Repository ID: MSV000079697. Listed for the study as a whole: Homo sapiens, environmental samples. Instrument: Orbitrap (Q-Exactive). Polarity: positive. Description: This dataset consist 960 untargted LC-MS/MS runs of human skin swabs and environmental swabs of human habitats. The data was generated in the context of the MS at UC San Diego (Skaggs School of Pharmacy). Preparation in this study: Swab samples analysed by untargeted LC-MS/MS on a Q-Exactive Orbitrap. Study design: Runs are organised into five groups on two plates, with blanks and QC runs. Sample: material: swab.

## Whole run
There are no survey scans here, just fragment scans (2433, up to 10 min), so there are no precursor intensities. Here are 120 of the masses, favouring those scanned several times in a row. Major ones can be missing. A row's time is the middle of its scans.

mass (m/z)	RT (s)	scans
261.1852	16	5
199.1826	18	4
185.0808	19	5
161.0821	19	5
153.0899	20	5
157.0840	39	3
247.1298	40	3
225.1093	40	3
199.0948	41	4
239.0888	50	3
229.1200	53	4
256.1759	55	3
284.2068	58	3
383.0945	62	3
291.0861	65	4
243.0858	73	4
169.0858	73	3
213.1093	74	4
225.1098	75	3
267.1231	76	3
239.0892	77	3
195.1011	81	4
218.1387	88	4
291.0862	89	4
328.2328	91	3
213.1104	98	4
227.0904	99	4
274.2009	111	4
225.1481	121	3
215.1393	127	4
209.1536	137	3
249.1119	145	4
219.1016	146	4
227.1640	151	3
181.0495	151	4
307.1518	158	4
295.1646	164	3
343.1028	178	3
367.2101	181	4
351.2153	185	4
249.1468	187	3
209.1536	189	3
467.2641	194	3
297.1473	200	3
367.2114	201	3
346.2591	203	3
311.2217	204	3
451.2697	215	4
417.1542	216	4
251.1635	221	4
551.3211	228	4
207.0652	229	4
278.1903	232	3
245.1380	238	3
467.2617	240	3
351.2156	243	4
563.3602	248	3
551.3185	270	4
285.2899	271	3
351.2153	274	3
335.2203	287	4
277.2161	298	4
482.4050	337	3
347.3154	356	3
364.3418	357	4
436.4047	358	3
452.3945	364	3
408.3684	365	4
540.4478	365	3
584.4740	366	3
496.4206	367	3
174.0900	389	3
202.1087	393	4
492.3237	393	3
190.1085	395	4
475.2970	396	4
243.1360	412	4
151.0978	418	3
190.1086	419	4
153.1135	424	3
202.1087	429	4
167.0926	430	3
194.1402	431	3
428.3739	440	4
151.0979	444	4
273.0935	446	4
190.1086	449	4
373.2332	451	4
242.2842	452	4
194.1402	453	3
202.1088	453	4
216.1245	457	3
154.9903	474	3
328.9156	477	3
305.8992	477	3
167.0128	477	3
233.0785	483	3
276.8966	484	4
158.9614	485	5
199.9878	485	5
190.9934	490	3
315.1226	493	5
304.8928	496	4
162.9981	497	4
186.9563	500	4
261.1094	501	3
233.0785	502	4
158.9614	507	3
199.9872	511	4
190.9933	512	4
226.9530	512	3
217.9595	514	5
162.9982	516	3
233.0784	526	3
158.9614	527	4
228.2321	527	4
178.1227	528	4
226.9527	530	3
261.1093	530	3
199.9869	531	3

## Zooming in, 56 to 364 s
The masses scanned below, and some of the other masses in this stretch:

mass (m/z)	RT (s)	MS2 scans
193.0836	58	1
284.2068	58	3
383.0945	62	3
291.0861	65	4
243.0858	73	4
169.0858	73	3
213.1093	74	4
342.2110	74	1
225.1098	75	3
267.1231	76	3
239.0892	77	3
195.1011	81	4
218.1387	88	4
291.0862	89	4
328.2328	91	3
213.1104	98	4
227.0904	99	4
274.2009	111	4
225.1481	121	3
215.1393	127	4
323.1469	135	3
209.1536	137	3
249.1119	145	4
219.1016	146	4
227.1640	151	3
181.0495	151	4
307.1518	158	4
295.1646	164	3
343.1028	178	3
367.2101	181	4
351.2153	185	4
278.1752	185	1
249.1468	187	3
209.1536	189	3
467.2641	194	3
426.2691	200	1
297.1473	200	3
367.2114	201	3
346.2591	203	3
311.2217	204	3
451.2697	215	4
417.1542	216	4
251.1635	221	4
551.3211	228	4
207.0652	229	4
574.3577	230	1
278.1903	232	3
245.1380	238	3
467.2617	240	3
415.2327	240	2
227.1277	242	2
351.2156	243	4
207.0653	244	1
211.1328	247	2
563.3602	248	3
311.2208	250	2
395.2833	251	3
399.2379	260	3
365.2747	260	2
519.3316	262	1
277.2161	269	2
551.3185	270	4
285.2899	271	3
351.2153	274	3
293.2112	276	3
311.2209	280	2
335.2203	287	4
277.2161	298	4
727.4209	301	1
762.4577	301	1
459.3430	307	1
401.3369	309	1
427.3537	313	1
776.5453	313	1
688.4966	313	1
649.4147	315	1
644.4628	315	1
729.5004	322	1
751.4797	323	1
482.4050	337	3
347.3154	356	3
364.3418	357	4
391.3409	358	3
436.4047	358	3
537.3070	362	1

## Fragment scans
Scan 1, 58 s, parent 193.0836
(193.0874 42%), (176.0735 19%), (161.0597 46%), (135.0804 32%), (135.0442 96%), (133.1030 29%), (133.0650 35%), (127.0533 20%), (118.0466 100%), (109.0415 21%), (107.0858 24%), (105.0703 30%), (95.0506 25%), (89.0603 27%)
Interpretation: The ion is C9H14NaO3+. This ion alone may not settle the call. Some main peaks are unassigned, so the spectrum may be mixed.

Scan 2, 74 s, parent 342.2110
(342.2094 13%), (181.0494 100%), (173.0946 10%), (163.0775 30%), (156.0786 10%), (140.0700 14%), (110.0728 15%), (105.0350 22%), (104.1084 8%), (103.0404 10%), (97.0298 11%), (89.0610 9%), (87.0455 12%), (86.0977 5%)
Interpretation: C14H32NO8+; most likely C14H28O8 as [M+NH4]+. No structure assigned. This scan alone may not settle the call.
Peak formulas, by exact mass:
  181.0494 = C9H9O4+
  342.2094 = C14H32NO8+ (precursor)

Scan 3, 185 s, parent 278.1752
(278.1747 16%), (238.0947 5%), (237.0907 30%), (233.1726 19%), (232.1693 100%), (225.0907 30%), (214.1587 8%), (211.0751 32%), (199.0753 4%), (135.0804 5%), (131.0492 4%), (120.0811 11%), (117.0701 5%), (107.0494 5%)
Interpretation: C16H24NO3+; most likely C16H23NO3 as [M+H]+. No structure assigned.

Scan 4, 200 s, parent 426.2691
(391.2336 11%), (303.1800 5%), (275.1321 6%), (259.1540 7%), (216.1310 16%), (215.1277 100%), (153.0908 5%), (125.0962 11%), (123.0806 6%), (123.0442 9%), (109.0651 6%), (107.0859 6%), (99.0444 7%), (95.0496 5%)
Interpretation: Ion formula probably C19H40NO9+.
Peak formulas, by exact mass:
  95.0496 = C6H7O+
  99.0444 = C5H7O2+
  107.0859 = C8H11+
  109.0651 = C7H9O+
  123.0442 = C7H7O2+
  153.0908 = C9H13O2+
  215.1277 = C11H19O4+
  391.2336 = C19H35O8+ (loss of H2O + NH3)

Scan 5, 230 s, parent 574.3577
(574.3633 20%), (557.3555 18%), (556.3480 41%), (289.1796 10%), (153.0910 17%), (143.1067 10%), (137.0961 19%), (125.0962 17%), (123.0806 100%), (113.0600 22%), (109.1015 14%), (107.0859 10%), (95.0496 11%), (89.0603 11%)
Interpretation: C29H52NO10+; most likely C29H51NO10 as [M+H]+. No structure assigned.
Peak formulas, by exact mass:
  89.0603 = C4H9O2+
  95.0496 = C6H7O+
  107.0859 = C8H11+
  109.1015 = C8H13+
  113.0600 = C6H9O2+
  137.0961 = C9H13O+
  143.1067 = C8H15O2+
  153.0910 = C9H13O2+
  289.1796 = C18H25O3+
  556.3480 = C29H50NO9+ (loss of H2O)
  557.3555 = C29H51NO9+•
  574.3633 = C29H52NO10+ (precursor)

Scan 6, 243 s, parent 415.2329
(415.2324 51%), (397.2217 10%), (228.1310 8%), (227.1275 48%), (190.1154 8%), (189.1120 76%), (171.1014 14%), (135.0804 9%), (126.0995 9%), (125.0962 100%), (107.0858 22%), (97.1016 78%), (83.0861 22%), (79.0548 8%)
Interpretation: The ion is C21H35O8+.
Peak formulas, by exact mass:
  79.0548 = C6H7+
  83.0861 = C6H11+
  97.1016 = C7H13+
  107.0858 = C8H11+
  135.0804 = C9H11O+
  171.1014 = C9H15O3+
  189.1120 = C9H17O4+
  227.1275 = C12H19O4+
  397.2217 = C21H33O7+ (loss of H2O)
  415.2324 = C21H35O8+ (precursor)

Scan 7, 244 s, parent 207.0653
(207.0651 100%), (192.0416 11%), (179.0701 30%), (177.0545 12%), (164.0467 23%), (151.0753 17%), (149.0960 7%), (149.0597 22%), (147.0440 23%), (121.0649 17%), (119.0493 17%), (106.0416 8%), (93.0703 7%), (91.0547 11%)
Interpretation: The ion is C11H11O4+.
Peak formulas, by exact mass:
  91.0547 = C7H7+
  93.0703 = C7H9+
  106.0416 = C7H6O+•
  119.0493 = C8H7O+ (loss of C3H4O3)
  121.0649 = C8H9O+ (loss of C3H2O3)
  147.0440 = C9H7O2+ (loss of C2H4O2)
  149.0597 = C9H9O2+ (loss of C2H2O2)
  151.0753 = C9H11O2+ (loss of C2O2)
  164.0467 = C9H8O3+•
  177.0545 = C10H9O3+ (loss of CH2O)
  179.0701 = C10H11O3+ (loss of CO)
  192.0416 = C10H8O4+•
  207.0651 = C11H11O4+ (precursor)

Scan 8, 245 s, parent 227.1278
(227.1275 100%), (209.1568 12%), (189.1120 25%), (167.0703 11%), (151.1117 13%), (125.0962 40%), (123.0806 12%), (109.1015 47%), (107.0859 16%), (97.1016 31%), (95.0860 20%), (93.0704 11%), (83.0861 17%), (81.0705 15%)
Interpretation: The ion is C12H19O4+. Possibly formed in the source.
Peak formulas, by exact mass:
  81.0705 = C6H9+
  83.0861 = C6H11+
  93.0704 = C7H9+
  95.0860 = C7H11+
  97.1016 = C7H13+
  107.0859 = C8H11+
  109.1015 = C8H13+
  151.1117 = C10H15O+ (loss of C2H4O3)
  167.0703 = C9H11O3+ (loss of C3H8O)
  189.1120 = C9H17O4+ (loss of C3H2)
  227.1275 = C12H19O4+ (precursor)

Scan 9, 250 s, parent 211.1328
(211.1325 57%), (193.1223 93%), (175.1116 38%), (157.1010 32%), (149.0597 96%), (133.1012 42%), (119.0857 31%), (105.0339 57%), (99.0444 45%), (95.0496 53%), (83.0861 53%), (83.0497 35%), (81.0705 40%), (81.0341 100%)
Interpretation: C12H19O3+; most likely C12H18O3 as [M+H]+. No structure assigned.
Peak formulas, by exact mass:
  81.0341 = C5H5O+
  81.0705 = C6H9+
  83.0497 = C5H7O+
  83.0861 = C6H11+
  95.0496 = C6H7O+
  99.0444 = C5H7O2+
  105.0339 = C7H5O+
  119.0857 = C9H11+ (loss of C3H8O3)
  133.1012 = C10H13+ (loss of C2H6O3)
  149.0597 = C9H9O2+
  157.1010 = C12H13+ (loss of 3 H2O)
  175.1116 = C12H15O+ (loss of 2 H2O)
  193.1223 = C12H17O2+ (loss of H2O)
  211.1325 = C12H19O3+ (precursor)
Possible structures for C12H18O3 [M+H]+ (probability):
  21% 2-furan-octanoic acid, O=C(O)CCCCCCCc1ccco1
  79% other

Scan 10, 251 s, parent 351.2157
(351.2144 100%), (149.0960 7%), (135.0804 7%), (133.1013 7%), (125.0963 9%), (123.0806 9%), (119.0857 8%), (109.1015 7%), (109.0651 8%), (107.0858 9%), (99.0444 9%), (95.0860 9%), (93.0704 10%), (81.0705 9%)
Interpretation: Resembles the [M+H-H2O]+ spectrum of FA 18:3;O2 (m/z 293.2111); the precursor differs by +C2H2O2. That gives C20H31O5+. The link is tentative.
Peak formulas, by exact mass:
  81.0705 = C6H9+
  93.0704 = C7H9+
  95.0860 = C7H11+
  107.0858 = C8H11+
  109.0651 = C7H9O+
  109.1015 = C8H13+
  119.0857 = C9H11+
  133.1013 = C10H13+
  135.0804 = C9H11O+
  149.0960 = C10H13O+
  351.2144 = C20H31O5+ (precursor)

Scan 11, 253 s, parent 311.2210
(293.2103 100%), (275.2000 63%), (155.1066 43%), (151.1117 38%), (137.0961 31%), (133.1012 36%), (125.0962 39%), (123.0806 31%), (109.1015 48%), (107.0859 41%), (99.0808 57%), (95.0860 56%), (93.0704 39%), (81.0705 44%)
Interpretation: The ion is C18H31O4+.
Peak formulas, by exact mass:
  81.0705 = C6H9+
  93.0704 = C7H9+
  95.0860 = C7H11+
  99.0808 = C6H11O+
  107.0859 = C8H11+
  109.1015 = C8H13+
  133.1012 = C10H13+
  137.0961 = C9H13O+
  151.1117 = C10H15O+
  155.1066 = C9H15O2+
  275.2000 = C18H27O2+ (loss of 2 H2O)
  293.2103 = C18H29O3+ (loss of H2O)

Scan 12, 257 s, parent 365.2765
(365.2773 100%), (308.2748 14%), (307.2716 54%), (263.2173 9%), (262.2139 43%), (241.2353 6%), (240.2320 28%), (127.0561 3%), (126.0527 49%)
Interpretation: [M+Na]+ of C19H38N2O3: Lauramidopropyl betaine, CCCCCCCCCCCC(=O)NCCC[N+](C)(C)CC(=O)[O-], or an isomer much like it. Class: Carboxylic acids and derivatives.
Peak formulas, by exact mass:
  126.0527 = C4H9NNaO2+
  240.2320 = C15H30NO+
  262.2139 = C15H29NNaO+
  307.2716 = C17H36N2NaO+ (loss of C2H2O2)
  365.2773 = C19H38N2NaO3+ (precursor)

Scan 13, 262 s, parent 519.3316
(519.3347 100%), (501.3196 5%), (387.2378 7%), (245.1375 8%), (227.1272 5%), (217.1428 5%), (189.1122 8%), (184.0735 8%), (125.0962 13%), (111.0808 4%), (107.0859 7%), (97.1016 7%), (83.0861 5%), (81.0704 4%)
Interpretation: Ion C30H47O7+; neutral C30H46O7, RDBE 8; structure open.
Peak formulas, by exact mass:
  81.0704 = C6H9+
  83.0861 = C6H11+
  97.1016 = C7H13+
  107.0859 = C8H11+
  111.0808 = C7H11O+
  189.1122 = C9H17O4+
  217.1428 = C11H21O4+
  227.1272 = C12H19O4+
  387.2378 = C20H35O7+
  501.3196 = C30H45O6+ (loss of H2O)
  519.3347 = C30H47O7+ (precursor)

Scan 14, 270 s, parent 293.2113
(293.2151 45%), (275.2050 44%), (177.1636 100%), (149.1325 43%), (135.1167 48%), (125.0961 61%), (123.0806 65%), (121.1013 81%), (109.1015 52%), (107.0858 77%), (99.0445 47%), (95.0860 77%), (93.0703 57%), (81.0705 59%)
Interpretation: The ion is C18H29O3+.
Peak formulas, by exact mass:
  81.0705 = C6H9+
  93.0703 = C7H9+
  95.0860 = C7H11+
  99.0445 = C5H7O2+
  107.0858 = C8H11+
  109.1015 = C8H13+
  121.1013 = C9H13+
  135.1167 = C10H15+
  149.1325 = C11H17+
  177.1636 = C13H21+

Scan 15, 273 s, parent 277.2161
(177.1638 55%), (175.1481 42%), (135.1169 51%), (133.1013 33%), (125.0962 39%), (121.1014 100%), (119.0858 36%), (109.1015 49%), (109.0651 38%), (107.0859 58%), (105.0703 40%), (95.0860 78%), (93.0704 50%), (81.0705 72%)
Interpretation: The ion is C18H29O2+.
Peak formulas, by exact mass:
  81.0705 = C6H9+
  93.0704 = C7H9+
  95.0860 = C7H11+
  105.0703 = C8H9+
  107.0859 = C8H11+
  109.0651 = C7H9O+
  109.1015 = C8H13+
  119.0858 = C9H11+
  121.1014 = C9H13+
  133.1013 = C10H13+
  135.1169 = C10H15+
  175.1481 = C13H19+
  177.1638 = C13H21+

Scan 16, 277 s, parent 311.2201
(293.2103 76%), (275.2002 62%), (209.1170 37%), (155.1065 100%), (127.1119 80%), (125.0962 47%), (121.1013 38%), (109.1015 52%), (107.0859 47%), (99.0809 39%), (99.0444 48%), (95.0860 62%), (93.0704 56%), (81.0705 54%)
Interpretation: The ion is C18H31O4+.
Peak formulas, by exact mass:
  81.0705 = C6H9+
  93.0704 = C7H9+
  95.0860 = C7H11+
  99.0444 = C5H7O2+
  99.0809 = C6H11O+
  107.0859 = C8H11+
  109.1015 = C8H13+
  121.1013 = C9H13+
  127.1119 = C8H15O+
  155.1065 = C9H15O2+
  209.1170 = C12H17O3+
  275.2002 = C18H27O2+ (loss of 2 H2O)
  293.2103 = C18H29O3+ (loss of H2O)

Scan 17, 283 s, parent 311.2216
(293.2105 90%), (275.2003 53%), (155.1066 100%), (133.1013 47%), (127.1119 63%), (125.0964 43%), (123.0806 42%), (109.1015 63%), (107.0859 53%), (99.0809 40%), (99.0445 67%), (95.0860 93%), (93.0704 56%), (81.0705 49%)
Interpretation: The ion is C18H31O4+.
Peak formulas, by exact mass:
  81.0705 = C6H9+
  93.0704 = C7H9+
  95.0860 = C7H11+
  99.0445 = C5H7O2+
  99.0809 = C6H11O+
  107.0859 = C8H11+
  109.1015 = C8H13+
  127.1119 = C8H15O+
  133.1013 = C10H13+
  155.1066 = C9H15O2+
  275.2003 = C18H27O2+ (loss of 2 H2O)
  293.2105 = C18H29O3+ (loss of H2O)

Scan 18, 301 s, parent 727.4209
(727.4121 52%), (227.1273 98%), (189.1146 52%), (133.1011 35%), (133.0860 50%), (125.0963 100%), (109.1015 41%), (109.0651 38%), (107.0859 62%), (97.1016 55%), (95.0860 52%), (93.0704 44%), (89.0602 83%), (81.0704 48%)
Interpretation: Low-mass fragments fit 133.1011 C10H13+, 133.0860 C6H13O3+, 109.1015 C8H13+, 109.0651 C7H9O+, 107.0859 C8H11+, 97.1016 C7H13+, 95.0860 C7H11+, 93.0704 C7H9+, 89.0602 C4H9O2+, 81.0704 C6H9+.

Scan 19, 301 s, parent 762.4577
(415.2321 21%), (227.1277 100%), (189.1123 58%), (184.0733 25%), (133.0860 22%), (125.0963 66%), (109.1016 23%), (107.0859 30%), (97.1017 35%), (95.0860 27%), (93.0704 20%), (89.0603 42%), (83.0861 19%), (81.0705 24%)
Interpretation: Low-mass fragments fit 133.0860 C6H13O3+, 109.1016 C8H13+, 107.0859 C8H11+, 97.1017 C7H13+, 95.0860 C7H11+, 93.0704 C7H9+, 89.0603 C4H9O2+, 83.0861 C6H11+, 81.0705 C6H9+.

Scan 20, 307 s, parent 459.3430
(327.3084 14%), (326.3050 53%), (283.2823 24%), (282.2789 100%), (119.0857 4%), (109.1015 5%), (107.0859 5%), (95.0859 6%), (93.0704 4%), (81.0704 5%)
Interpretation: Low-mass fragments fit 109.1015 C8H13+, 95.0859 C7H11+. Formula candidates: C24H47N2O6+, score 0.46.

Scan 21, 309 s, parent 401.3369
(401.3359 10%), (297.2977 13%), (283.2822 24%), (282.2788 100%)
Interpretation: Tentatively CCCCCCCCCCCCCCCC(=O)NCCN(CCO)CC(=O)O or a related isomer (C22H44N2O4, [M+H]+). Class: Carboxylic acids and derivatives.
Peak formulas, by exact mass:
  282.2788 = C18H36NO+
  401.3359 = C22H45N2O4+ (precursor)

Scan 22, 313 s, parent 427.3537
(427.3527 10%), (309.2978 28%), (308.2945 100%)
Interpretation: Tentatively CCCCCCCCC=CCCCCCCCC(=O)NCCN(CCO)CC(=O)O or a related isomer (C24H46N2O4, [M+H]+). Class: Carboxylic acids and derivatives.
Peak formulas, by exact mass:
  308.2945 = C20H38NO+
  427.3527 = C24H47N2O4+ (precursor)

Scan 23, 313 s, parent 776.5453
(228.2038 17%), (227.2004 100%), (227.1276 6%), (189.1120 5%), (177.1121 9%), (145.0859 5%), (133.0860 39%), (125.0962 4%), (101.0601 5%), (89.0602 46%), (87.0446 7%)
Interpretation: Ion formula probably C38H79O15+. What was isolated is the M+1 isotope of that ion.

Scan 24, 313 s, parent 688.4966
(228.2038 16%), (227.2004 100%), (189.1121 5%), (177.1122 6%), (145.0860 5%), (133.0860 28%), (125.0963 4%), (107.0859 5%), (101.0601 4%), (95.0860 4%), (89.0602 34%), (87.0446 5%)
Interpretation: Ion formula probably C37H70NO10+. The call may need more than this one scan.
Peak formulas, by exact mass:
  87.0446 = C4H7O2+
  95.0860 = C7H11+
  101.0601 = C5H9O2+
  107.0859 = C8H11+
  145.0860 = C7H13O3+
  189.1121 = C9H17O4+
  227.2004 = C14H27O2+

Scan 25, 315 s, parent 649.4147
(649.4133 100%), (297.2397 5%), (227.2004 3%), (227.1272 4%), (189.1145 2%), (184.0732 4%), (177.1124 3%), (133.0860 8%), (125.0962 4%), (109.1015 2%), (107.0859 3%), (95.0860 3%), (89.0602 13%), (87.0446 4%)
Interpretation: Low-mass fragments fit 133.0860 C6H13O3+, 109.1015 C8H13+, 107.0859 C8H11+, 95.0860 C7H11+, 89.0602 C4H9O2+, 87.0446 C4H7O2+.

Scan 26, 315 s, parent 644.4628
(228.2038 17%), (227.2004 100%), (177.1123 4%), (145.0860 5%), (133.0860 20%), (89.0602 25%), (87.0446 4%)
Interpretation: Low-mass fragments fit 133.0860 C6H13O3+, 89.0602 C4H9O2+. Formula candidates: C35H67NO7P+, score 0.26.

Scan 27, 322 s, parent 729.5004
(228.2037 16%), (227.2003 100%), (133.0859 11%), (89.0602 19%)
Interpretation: [M+H]+ of C36H72O14; probably CCCCCCCCCCCC(=O)OCCOCCOCCOCCOCCOCCOCCOCCOCCOCCOCCOCCO or a near isomer.
Peak formulas, by exact mass:
  89.0602 = C4H9O2+
  133.0859 = C6H13O3+
  227.2003 = C14H27O2+

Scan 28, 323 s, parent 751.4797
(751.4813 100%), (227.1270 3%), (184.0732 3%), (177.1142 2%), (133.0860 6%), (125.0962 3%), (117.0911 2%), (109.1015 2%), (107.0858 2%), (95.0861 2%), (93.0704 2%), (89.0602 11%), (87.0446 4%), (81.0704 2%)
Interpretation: Comes out with scan 27, and the two masses fit one molecule, C36H72O14, as [M+H]+ there and [M+Na]+ here. Without that clue: Low-mass fragments fit 133.0860 C6H13O3+, 117.0911 C6H13O2+, 109.1015 C8H13+, 107.0858 C8H11+, 95.0861 C7H11+, 93.0704 C7H9+, 89.0602 C4H9O2+, 87.0446 C4H7O2+, 81.0704 C6H9+.

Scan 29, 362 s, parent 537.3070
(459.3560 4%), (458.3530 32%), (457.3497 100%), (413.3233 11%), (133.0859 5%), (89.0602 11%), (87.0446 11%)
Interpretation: [M+Na]+ of C24H50O9S; probably CCCCCCCCCCCCCCOCCOCCOCCOCCOCCOS(=O)(=O)O or a near isomer. Class: Organic sulfuric acids and derivatives.
Peak formulas, by exact mass:
  87.0446 = C4H7O2+
  89.0602 = C4H9O2+
  133.0859 = C6H13O3+
  413.3233 = C22H46NaO5+
  457.3497 = C24H50NaO6+ (loss of SO3)

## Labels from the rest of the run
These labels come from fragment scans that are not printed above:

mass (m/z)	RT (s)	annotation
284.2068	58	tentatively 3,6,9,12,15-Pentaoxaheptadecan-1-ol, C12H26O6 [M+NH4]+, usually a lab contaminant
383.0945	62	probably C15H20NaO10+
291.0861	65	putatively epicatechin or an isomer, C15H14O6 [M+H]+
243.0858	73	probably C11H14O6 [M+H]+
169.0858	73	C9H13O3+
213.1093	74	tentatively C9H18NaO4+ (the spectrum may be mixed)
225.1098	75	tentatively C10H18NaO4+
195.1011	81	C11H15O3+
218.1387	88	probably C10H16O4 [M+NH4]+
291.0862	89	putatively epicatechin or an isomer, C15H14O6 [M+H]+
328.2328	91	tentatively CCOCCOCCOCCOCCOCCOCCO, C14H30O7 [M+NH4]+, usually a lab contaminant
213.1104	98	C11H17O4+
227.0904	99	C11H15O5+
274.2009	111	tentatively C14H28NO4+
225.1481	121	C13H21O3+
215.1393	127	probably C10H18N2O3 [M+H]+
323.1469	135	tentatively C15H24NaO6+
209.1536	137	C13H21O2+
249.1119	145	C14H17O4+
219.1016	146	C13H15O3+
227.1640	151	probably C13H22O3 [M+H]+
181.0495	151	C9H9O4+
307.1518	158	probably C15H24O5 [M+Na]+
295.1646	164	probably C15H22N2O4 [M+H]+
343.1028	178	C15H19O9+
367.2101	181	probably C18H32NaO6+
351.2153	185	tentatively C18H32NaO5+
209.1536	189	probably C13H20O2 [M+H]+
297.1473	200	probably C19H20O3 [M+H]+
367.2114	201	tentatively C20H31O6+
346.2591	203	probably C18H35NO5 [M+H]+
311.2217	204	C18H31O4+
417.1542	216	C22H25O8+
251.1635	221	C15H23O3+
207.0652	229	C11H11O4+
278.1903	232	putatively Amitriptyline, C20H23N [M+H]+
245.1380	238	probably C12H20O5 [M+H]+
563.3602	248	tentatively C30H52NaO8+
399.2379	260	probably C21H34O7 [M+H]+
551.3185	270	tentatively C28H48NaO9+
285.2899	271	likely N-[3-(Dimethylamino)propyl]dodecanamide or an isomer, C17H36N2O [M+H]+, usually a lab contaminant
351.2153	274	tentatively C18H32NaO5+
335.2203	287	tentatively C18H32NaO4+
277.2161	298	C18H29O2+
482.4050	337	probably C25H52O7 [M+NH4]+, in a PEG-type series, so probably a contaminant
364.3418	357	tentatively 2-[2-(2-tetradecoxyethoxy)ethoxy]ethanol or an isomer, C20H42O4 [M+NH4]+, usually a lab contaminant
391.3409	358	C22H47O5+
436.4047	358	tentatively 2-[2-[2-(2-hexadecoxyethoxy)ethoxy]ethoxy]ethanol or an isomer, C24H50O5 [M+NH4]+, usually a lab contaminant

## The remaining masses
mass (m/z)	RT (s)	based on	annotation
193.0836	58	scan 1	probably C9H14NaO3+ (the spectrum may be mixed)
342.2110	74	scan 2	probably C14H28O8 [M+NH4]+
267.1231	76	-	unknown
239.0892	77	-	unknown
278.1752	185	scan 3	probably C16H23NO3 [M+H]+
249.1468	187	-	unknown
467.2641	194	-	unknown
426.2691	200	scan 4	tentatively C19H40NO9+
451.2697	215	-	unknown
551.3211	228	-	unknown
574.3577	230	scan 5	probably C29H51NO10 [M+H]+
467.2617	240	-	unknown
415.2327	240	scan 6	C21H35O8+
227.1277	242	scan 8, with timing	probably [M+H-H2O]+ of the molecule that gives 245.1380 (C12H20O5)
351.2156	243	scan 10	C20H31O5+
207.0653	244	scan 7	C11H11O4+
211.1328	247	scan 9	probably C12H18O3 [M+H]+
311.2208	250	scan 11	C18H31O4+
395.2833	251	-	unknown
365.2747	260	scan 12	Lauramidopropyl betaine or an isomer, C19H38N2O3 [M+Na]+, usually a lab contaminant
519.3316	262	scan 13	C30H47O7+
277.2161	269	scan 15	C18H29O2+
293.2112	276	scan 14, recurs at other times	C18H29O3+ (perhaps background, or a peak's tail)
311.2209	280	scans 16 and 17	C18H31O4+
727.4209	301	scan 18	unknown
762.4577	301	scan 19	unknown
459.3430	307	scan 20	unknown
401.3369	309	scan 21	tentatively CCCCCCCCCCCCCCCC(=O)NCCN(CCO)CC(=O)O or an isomer, C22H44N2O4 [M+H]+, usually a lab contaminant
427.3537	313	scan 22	tentatively CCCCCCCCC=CCCCCCCCC(=O)NCCN(CCO)CC(=O)O or an isomer, C24H46N2O4 [M+H]+, usually a lab contaminant
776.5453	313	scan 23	perhaps an isotope peak of C38H79O15+
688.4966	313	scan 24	tentatively C37H70NO10+
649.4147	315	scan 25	unknown
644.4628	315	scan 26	unknown
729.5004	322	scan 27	likely CCCCCCCCCCCC(=O)OCCOCCOCCOCCOCCOCCOCCOCCOCCOCCOCCOCCO or an isomer, C36H72O14 [M+H]+, usually a lab contaminant
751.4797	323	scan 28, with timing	probably [M+Na]+ of the molecule that gives 729.5004 (C36H72O14), usually a lab contaminant
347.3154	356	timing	probably [M+H]+ of the molecule that gives 364.3418 (tentatively 2-[2-(2-tetradecoxyethoxy)ethoxy]ethanol or an isomer), usually a lab contaminant
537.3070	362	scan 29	likely CCCCCCCCCCCCCCOCCOCCOCCOCCOCCOS(=O)(=O)O or an isomer, C24H50O9S [M+Na]+, usually a lab contaminant

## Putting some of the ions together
- At 238 s, 2 masses probably come from one molecule, C12H20O5: 245.1380 [M+H]+ and 227.1277 [M+H-H2O]+.
- At 322 s, 2 masses probably come from one molecule, likely CCCCCCCCCCCC(=O)OCCOCCOCCOCCOCCOCCOCCOCCOCCOCCOCCOCCO or an isomer (C36H72O14), usually a lab contaminant: 729.5004 [M+H]+ and 751.4797 [M+Na]+.
- At 357 s, 2 masses probably come from one molecule, tentatively 2-[2-(2-tetradecoxyethoxy)ethoxy]ethanol or an isomer (C20H42O4), usually a lab contaminant: 364.3418 [M+NH4]+ and 347.3154 [M+H]+.